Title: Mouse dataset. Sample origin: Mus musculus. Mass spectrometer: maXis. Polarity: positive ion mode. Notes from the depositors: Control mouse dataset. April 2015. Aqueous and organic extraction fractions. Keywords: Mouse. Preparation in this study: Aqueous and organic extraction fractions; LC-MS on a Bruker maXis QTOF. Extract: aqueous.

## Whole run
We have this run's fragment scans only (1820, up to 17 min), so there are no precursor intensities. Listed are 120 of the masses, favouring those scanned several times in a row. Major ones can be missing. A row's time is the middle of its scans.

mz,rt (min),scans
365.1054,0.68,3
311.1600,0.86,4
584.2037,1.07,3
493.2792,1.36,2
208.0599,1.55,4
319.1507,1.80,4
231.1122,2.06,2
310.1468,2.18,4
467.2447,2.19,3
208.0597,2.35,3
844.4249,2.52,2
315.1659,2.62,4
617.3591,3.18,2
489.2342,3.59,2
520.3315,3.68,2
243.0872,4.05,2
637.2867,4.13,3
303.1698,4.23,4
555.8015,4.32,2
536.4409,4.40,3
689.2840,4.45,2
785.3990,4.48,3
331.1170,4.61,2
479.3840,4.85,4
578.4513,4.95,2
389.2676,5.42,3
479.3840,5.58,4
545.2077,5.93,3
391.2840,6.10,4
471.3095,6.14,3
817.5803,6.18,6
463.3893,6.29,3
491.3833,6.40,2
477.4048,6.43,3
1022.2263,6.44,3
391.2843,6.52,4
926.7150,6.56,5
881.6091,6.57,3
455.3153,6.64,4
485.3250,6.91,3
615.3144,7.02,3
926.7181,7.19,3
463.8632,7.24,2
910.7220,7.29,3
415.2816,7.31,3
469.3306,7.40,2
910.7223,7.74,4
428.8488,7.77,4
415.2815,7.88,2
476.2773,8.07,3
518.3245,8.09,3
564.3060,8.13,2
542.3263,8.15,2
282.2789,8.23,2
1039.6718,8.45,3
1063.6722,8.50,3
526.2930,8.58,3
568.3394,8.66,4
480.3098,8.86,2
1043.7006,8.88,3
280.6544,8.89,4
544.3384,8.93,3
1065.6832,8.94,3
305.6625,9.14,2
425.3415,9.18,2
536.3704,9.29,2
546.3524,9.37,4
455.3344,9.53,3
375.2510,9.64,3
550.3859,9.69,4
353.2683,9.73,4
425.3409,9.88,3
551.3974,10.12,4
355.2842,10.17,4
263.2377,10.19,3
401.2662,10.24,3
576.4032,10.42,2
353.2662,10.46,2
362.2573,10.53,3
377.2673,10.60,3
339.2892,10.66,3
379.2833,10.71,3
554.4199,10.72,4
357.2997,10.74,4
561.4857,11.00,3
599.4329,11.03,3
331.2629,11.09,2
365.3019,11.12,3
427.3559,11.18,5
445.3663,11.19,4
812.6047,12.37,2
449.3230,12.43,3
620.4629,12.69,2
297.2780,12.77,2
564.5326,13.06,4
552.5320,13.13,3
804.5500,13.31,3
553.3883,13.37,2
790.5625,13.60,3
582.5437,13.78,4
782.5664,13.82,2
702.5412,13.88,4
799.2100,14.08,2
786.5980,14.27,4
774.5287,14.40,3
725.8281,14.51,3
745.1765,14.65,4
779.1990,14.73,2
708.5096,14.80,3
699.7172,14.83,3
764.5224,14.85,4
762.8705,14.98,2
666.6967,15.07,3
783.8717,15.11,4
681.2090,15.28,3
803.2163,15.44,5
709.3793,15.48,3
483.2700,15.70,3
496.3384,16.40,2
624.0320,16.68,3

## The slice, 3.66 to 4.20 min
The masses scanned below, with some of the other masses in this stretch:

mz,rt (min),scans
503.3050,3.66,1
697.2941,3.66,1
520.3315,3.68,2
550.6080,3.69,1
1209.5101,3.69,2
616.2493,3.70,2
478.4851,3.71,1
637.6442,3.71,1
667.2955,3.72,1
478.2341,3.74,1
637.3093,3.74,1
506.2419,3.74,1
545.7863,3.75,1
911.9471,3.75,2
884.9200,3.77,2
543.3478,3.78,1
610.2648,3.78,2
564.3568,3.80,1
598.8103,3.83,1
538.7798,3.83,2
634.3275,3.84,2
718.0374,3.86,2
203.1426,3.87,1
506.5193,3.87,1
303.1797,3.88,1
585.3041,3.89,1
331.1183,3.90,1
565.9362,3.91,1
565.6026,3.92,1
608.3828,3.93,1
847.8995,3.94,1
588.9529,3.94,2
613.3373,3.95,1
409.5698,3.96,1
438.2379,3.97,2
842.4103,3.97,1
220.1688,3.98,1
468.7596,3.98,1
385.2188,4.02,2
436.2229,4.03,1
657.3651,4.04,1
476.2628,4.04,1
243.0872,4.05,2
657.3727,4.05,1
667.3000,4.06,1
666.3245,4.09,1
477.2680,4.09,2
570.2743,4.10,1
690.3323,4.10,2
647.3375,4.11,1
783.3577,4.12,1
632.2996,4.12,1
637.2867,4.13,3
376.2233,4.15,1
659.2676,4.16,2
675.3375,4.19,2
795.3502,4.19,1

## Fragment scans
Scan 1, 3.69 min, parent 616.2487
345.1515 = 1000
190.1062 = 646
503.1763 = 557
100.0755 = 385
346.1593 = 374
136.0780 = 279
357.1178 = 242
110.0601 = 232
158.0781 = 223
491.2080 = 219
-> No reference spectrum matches. Formula: undetermined. Small ions: 110.0601 C6H8NO+, 100.0755 C5H10NO+.

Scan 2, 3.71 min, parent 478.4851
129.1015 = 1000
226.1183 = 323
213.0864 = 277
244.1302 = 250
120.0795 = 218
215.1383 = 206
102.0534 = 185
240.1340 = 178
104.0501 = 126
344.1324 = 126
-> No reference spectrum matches. Formula: undetermined. Small ions: 120.0795 C8H10N+. Often a marker: 120.0795 (phenylalanine immonium); isomers are possible.

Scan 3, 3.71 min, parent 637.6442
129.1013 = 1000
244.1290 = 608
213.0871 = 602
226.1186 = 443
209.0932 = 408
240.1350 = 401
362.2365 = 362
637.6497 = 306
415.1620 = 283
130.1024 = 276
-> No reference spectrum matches. Formula: undetermined.

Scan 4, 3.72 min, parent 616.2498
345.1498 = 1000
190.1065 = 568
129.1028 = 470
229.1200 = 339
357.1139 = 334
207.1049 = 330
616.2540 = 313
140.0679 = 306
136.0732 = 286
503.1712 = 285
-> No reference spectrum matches. Formula: undetermined.

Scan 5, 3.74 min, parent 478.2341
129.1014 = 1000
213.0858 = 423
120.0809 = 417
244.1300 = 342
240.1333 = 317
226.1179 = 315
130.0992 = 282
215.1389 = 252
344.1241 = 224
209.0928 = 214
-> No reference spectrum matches. Formula: undetermined. Small ions: 120.0809 C8H10N+. Often a marker: 120.0809 (phenylalanine immonium); isomers are possible.

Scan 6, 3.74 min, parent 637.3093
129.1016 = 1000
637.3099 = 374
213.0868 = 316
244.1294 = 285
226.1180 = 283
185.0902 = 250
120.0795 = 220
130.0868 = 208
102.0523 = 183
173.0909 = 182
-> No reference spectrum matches. Formula: undetermined. Small ions: 173.0909 C7H13N2O3+, 120.0795 C8H10N+. Often a marker: 120.0795 (phenylalanine immonium); isomers are possible.

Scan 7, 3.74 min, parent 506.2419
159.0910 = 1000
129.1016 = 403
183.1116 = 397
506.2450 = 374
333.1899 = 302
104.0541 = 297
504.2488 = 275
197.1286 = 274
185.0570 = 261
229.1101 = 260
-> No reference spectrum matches. Formula: undetermined. Small ions: 159.0910 C10H11N2+. Often a marker: 159.0910 (tryptophan immonium); isomers are possible.

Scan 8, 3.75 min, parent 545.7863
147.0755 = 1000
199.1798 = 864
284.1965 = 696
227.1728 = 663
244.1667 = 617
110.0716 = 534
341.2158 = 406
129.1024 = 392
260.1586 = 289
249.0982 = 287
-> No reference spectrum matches. Formula: undetermined. Small ions: 147.0755 C5H11N2O3+, 129.1024 C6H13N2O+.

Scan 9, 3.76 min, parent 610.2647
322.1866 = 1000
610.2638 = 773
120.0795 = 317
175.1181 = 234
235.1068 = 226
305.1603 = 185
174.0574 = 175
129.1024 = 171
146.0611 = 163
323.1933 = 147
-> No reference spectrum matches. Formula: undetermined. Small ions: 129.1024 C6H13N2O+, 120.0795 C8H10N+. Often a marker: 120.0795 (phenylalanine immonium); isomers are possible.

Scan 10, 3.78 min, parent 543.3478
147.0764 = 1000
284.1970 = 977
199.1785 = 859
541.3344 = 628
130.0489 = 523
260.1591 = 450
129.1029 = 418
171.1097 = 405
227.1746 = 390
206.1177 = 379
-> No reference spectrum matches. Formula: undetermined. Small ions: 130.0489 C5H8NO3+.

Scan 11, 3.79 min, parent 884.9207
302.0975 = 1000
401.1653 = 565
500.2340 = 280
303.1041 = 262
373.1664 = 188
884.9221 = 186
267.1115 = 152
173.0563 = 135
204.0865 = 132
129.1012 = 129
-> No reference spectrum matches. Formula: undetermined.

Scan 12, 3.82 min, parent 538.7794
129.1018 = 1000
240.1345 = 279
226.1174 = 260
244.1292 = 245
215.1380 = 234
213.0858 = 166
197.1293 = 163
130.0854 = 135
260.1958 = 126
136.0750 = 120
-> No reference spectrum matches. Formula: undetermined.

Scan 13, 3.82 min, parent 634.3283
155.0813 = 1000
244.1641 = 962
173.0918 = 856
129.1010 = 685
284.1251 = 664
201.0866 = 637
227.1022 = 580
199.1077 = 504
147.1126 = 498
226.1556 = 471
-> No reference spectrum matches. Formula: undetermined.

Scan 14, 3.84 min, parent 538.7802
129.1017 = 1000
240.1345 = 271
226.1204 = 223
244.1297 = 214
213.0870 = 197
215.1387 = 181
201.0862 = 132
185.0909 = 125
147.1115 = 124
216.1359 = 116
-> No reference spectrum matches. Formula: undetermined. Small ions: 147.1115 C6H15N2O2+.

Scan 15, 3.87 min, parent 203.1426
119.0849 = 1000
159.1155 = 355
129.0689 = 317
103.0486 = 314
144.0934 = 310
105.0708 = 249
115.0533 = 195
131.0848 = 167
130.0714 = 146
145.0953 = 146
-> Composition C14H19O+; not identified further. Confidence 0.98.
Peaks: 159.1155 = C12H15+ (C2H4O lost); 144.0934 = C11H12+•; 131.0848 = C10H11+ (C4H8O lost); 129.0689 = C10H9+ (C4H10O lost); 119.0849 = C9H11+ (C5H8O lost); 115.0533 = C9H7+ (C5H12O lost)
Chance of each structure for C14H18O [M+H]+: Jasminaldehyde, CCCCCC(C=O)=Cc1ccccc1: 0.35; 3-cyclopropyl-3-(2,4-dimethylphenyl)propanal, Cc1ccc(C(CC=O)C2CC2)c(C)c1: 0.05; 3-cyclopropyl-3-(2,5-dimethylphenyl)propanal, Cc1ccc(C)c(C(CC=O)C2CC2)c1: 0.03; none of these: 0.57

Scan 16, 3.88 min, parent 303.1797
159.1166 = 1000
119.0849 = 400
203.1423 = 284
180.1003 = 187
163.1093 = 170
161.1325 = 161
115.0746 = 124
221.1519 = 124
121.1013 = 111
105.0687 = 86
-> Best ion formula, uncertain: C15H27O6+. Confidence 0.75.
Peaks: 221.1519 = C14H21O2+; 203.1423 = C14H19O+; 161.1325 = C12H17+; 159.1166 = C12H15+; 121.1013 = C9H13+ (C6H14O6 lost); 119.0849 = C9H11+; 115.0746 = C6H11O2+ (C9H16O4 lost); 105.0687 = C8H9+

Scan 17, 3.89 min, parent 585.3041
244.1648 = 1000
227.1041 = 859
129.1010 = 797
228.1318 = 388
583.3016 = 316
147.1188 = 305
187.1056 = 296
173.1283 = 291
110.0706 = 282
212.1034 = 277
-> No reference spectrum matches. Formula: undetermined. Small ions: 110.0706 C5H8N3+. Often a marker: 110.0706 (histidine immonium); isomers are possible.

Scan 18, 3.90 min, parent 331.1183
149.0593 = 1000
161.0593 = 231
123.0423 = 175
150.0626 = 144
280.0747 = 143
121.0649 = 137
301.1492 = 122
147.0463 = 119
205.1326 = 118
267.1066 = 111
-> Best ion formula, uncertain: C18H19O6+. Confidence 0.53.
Peaks: 161.0593 = C10H9O2+ (C8H10O4 lost); 149.0593 = C9H9O2+ (C9H10O4 lost); 121.0649 = C8H9O+

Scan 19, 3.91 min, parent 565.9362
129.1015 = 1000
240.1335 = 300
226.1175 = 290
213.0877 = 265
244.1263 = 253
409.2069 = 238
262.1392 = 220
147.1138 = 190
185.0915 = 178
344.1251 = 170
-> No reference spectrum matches. Formula: undetermined.

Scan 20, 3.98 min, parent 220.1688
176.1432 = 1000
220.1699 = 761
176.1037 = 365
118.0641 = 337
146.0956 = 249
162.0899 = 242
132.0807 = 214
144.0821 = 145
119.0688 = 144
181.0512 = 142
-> Ion C14H22NO+, likely [M+H]+ of C14H21NO; structure open. Confidence 0.80.
Peaks: 220.1699 = C14H22NO+ precursor; 176.1432 = C12H18N+ (C2H4O lost); 162.0899 = C10H12NO+ (C4H10 lost); 146.0956 = C10H12N+ (C4H10O lost); 132.0807 = C9H10N+ (C5H12O lost); 118.0641 = C8H8N+ (C6H14O lost)

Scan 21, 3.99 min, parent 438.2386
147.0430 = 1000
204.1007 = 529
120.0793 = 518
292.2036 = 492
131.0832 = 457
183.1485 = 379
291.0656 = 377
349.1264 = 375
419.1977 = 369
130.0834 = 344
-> [M+H]+ of C25H31N3O4; a weak lead is Dicoumaroyl Spermidine, O=C(C=Cc1ccc(O)cc1)NCCCCNCCCNC(=O)C=Cc1ccc(O)cc1 or something close to it. Confidence 0.54.
Peaks: 292.2036 = C21H26N+ (C4H6N2O4 lost); 204.1007 = C12H14NO2+; 183.1485 = C10H19N2O+; 147.0430 = C9H7O2+

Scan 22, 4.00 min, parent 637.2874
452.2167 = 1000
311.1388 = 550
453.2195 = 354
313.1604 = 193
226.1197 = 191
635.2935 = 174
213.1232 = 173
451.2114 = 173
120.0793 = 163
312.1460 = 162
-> Ion C33H41N4O9+, likely [M+H]+ of C33H40N4O9; structure open. This scan alone may not settle the call. Confidence 0.84.
Peaks: 452.2167 = C25H30N3O5+ (C8H11NO4 lost); 451.2114 = C27H31O6+ (C6H10N4O3 lost); 313.1604 = C11H25N2O8+; 312.1460 = C18H20N2O3+•; 311.1388 = C18H19N2O3+; 213.1232 = C10H17N2O3+; 120.0793 = C8H10N+

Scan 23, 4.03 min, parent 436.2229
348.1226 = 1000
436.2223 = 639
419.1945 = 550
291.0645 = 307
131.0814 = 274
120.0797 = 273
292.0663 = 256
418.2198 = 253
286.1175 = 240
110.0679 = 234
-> Best ion formula, uncertain: C25H30N3O4+. Confidence 0.56.
Peaks: 436.2223 = C25H30N3O4+ precursor; 419.1945 = C25H27N2O4+ (NH3 lost); 348.1226 = C21H18NO4+ (C4H12N2 lost); 291.0645 = C18H11O4+ (C7H19N3 lost); 286.1175 = C15H16N3O3+ (C10H14O lost); 131.0814 = C5H11N2O2+; 120.0797 = C8H10N+

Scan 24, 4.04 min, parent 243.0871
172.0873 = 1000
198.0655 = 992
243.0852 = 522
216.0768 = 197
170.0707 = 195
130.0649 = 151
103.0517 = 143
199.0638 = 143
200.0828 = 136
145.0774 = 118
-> Tentatively lumichrome, Cc1cc2nc3[nH]c(=O)[nH]c(=O)c3nc2cc1C (C12H10N4O2, [M+H]+). Confidence 0.54. Class: Pteridines and derivatives. This scan alone may not settle the call.
Peaks: 243.0852 = C12H11N4O2+ precursor; 216.0768 = C11H10N3O2+ (HCN lost); 198.0655 = C11H8N3O+ (CH3NO lost); 172.0873 = C10H10N3+ (C2HNO2 lost); 170.0707 = C10H8N3+ (C2H3NO2 lost); 130.0649 = C9H8N+ (C3H3N3O2 lost)
Chance of each structure for C12H10N4O2 [M+H]+: lumichrome, Cc1cc2nc3[nH]c(=O)[nH]c(=O)c3nc2cc1C: 0.54; none of these: 0.46

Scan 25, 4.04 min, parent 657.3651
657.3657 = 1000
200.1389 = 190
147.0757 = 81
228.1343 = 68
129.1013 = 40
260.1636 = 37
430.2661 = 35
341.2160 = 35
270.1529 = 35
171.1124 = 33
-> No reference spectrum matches. Formula: undetermined. Small ions: 147.0757 C5H11N2O3+.

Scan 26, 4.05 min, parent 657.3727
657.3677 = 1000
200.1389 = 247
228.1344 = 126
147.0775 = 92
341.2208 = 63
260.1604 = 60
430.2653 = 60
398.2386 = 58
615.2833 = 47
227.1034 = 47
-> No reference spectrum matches. Formula: undetermined.

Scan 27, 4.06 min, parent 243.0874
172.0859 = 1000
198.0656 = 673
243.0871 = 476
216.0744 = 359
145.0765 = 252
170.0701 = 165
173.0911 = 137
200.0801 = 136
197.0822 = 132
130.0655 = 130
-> Tentatively lumichrome, Cc1cc2nc3[nH]c(=O)[nH]c(=O)c3nc2cc1C (C12H10N4O2, [M+H]+). Confidence 0.58.
Peaks: 243.0871 = C12H11N4O2+ precursor; 200.0801 = C11H10N3O+ (HNCO lost); 198.0656 = C11H8N3O+ (CH3NO lost); 197.0822 = C11H9N4+ (CH2O2 lost); 172.0859 = C10H10N3+ (C2HNO2 lost); 170.0701 = C10H8N3+ (C2H3NO2 lost); 130.0655 = C9H8N+ (C3H3N3O2 lost)
Chance of each structure for C12H10N4O2 [M+H]+: lumichrome, Cc1cc2nc3[nH]c(=O)[nH]c(=O)c3nc2cc1C: 0.58; none of these: 0.42

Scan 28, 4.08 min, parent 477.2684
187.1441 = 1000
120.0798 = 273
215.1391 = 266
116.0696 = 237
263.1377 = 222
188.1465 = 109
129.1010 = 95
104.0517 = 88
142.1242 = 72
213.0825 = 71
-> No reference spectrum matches. Formula: undetermined. Small ions: 120.0798 C8H10N+, 116.0696 C5H10NO2+. Often a marker: 120.0798 (phenylalanine immonium); isomers are possible.

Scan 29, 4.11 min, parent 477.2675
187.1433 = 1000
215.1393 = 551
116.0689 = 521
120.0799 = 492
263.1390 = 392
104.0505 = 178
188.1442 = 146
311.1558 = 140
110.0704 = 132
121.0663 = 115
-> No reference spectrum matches. Formula: undetermined. Small ions: 120.0799 C8H10N+, 110.0704 C5H8N3+. Often a marker: 120.0799 (phenylalanine immonium); isomers are possible.

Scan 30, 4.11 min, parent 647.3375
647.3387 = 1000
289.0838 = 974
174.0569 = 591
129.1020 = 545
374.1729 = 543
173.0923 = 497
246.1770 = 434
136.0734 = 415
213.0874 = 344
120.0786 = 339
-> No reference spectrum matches. Formula: undetermined. Small ions: 129.1020 C6H13N2O+.

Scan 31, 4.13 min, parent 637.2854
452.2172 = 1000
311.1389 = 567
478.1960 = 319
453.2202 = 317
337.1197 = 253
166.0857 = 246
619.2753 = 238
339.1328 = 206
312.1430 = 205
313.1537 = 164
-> Ion C33H41N4O9+, likely [M+H]+ of C33H40N4O9; structure open. Confidence 0.94.
Peaks: 619.2753 = C33H39N4O8+ (H2O lost); 478.1960 = C26H28N3O6+ (C7H13NO3 lost); 452.2172 = C25H30N3O5+ (C8H11NO4 lost); 339.1328 = C19H19N2O4+; 313.1537 = C18H21N2O3+; 311.1389 = C18H19N2O3+; 166.0857 = C9H12NO2+
Chance of each structure for C33H40N4O9 [M+H]+: CC1=C(CCC(=O)O)C(=Cc2[nH]c(CC3NC(=O)C(C(O)CO)=C3C)c(C)c2CCC(=O)O)N=C1C=C1NC(=O)C(C)=C1CCO (in silico): 0.06; Cc1c(C=O)[nH]c(Cc2[nH]c3c(c2C)C(=O)C(C(=O)O)C3c2[nH]c(CC3NC(=O)C(CO)C3C)c(C)c2CCC(=O)O)c1CCO (in silico): 0.04; none of these: 0.90

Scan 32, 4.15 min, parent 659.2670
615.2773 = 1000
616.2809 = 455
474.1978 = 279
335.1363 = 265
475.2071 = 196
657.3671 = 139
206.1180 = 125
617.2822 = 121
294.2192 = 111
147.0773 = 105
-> Appears at about the same time as scan 22, and the two masses fit one molecule, C33H40N4O9, as [M+H]+ there and [M+Na]+ here. So this ion is probably C33H40N4NaO9+.
Peaks: 615.2773 = C32H40N4NaO7+ (CO2 lost); 206.1180 = C12H16NO2+; 147.0773 = C8H12NaO+

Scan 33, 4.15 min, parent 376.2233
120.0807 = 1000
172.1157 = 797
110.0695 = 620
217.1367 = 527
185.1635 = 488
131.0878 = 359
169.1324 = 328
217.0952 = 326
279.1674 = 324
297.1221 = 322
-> Best ion formula, uncertain: C20H30N3O4+.

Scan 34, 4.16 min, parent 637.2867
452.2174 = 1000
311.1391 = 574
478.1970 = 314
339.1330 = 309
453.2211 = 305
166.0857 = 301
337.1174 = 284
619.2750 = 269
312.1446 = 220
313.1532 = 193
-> Ion C33H41N4O9+, likely [M+H]+ of C33H40N4O9; structure open. Confidence 0.94.
Peaks: 619.2750 = C33H39N4O8+ (H2O lost); 339.1330 = C19H19N2O4+; 337.1174 = C19H17N2O4+; 313.1532 = C18H21N2O3+; 311.1391 = C18H19N2O3+; 166.0857 = C9H12NO2+
Chance of each structure for C33H40N4O9 [M+H]+: CC1=C(CCC(=O)O)C(=Cc2[nH]c(CC3NC(=O)C(C(O)CO)=C3C)c(C)c2CCC(=O)O)N=C1C=C1NC(=O)C(C)=C1CCO (in silico): 0.06; Cc1c(C=O)[nH]c(Cc2[nH]c3c(c2C)C(=O)C(C(=O)O)C3c2[nH]c(CC3NC(=O)C(CO)C3C)c(C)c2CCC(=O)O)c1CCO (in silico): 0.04; none of these: 0.90

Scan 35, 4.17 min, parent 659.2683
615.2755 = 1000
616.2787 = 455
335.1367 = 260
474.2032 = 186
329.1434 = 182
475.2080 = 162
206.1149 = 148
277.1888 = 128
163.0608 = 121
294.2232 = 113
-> Elutes with scan 22, and together they fit one molecule, C33H40N4O9, as [M+H]+ there and [M+Na]+ here. So this ion is probably C33H40N4NaO9+.
Peaks: 615.2755 = C32H40N4NaO7+ (CO2 lost); 206.1149 = C10H17NNaO2+; 163.0608 = C7H7N4O+

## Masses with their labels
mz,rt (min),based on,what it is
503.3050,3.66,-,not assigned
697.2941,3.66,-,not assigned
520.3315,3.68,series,"likely a PEG-type polymer or detergent, in a series 44.026 Da apart in neutral mass"
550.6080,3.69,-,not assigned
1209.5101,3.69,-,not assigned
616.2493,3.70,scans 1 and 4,not assigned
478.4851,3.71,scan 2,not assigned
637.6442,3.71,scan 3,not assigned
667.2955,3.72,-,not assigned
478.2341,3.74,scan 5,not assigned
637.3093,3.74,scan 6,not assigned
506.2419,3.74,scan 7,not assigned
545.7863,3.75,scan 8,not assigned
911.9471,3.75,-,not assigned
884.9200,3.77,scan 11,not assigned
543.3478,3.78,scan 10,not assigned
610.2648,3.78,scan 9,not assigned
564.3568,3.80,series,"likely a PEG-type polymer or detergent, in a series 44.026 Da apart in neutral mass"
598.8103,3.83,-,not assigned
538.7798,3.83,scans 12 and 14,not assigned
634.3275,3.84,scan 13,not assigned
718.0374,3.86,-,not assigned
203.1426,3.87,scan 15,C14H19O+
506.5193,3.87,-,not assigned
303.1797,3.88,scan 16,tentatively C15H27O6+
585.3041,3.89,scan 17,not assigned
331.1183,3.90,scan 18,tentatively C18H19O6+
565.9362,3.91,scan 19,not assigned
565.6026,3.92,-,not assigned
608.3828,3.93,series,"likely a PEG-type polymer or detergent, in a series 44.026 Da apart in neutral mass"
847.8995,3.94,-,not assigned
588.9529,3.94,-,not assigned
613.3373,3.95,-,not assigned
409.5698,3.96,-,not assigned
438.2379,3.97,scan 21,"tentatively Dicoumaroyl Spermidine or an isomer, C25H31N3O4 [M+H]+"
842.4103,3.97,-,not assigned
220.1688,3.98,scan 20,probably C14H21NO [M+H]+
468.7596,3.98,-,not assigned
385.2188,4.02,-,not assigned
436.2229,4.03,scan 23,tentatively C25H30N3O4+
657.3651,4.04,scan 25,not assigned
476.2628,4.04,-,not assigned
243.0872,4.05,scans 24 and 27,"tentatively lumichrome, C12H10N4O2 [M+H]+"
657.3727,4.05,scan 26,not assigned
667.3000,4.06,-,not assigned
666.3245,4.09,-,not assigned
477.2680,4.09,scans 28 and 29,not assigned
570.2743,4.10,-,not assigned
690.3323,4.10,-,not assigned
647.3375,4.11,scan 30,not assigned
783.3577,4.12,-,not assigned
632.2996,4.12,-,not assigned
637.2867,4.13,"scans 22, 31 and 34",probably C33H40N4O9 [M+H]+
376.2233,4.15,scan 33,tentatively C20H30N3O4+
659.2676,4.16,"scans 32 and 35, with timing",probably [M+Na]+ of the molecule that gives 637.2867 (C33H40N4O9)
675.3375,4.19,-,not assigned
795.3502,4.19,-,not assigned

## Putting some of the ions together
- At 4.13 min, 2 masses probably come from one molecule, C33H40N4O9: 637.2867 [M+H]+ and 659.2676 [M+Na]+.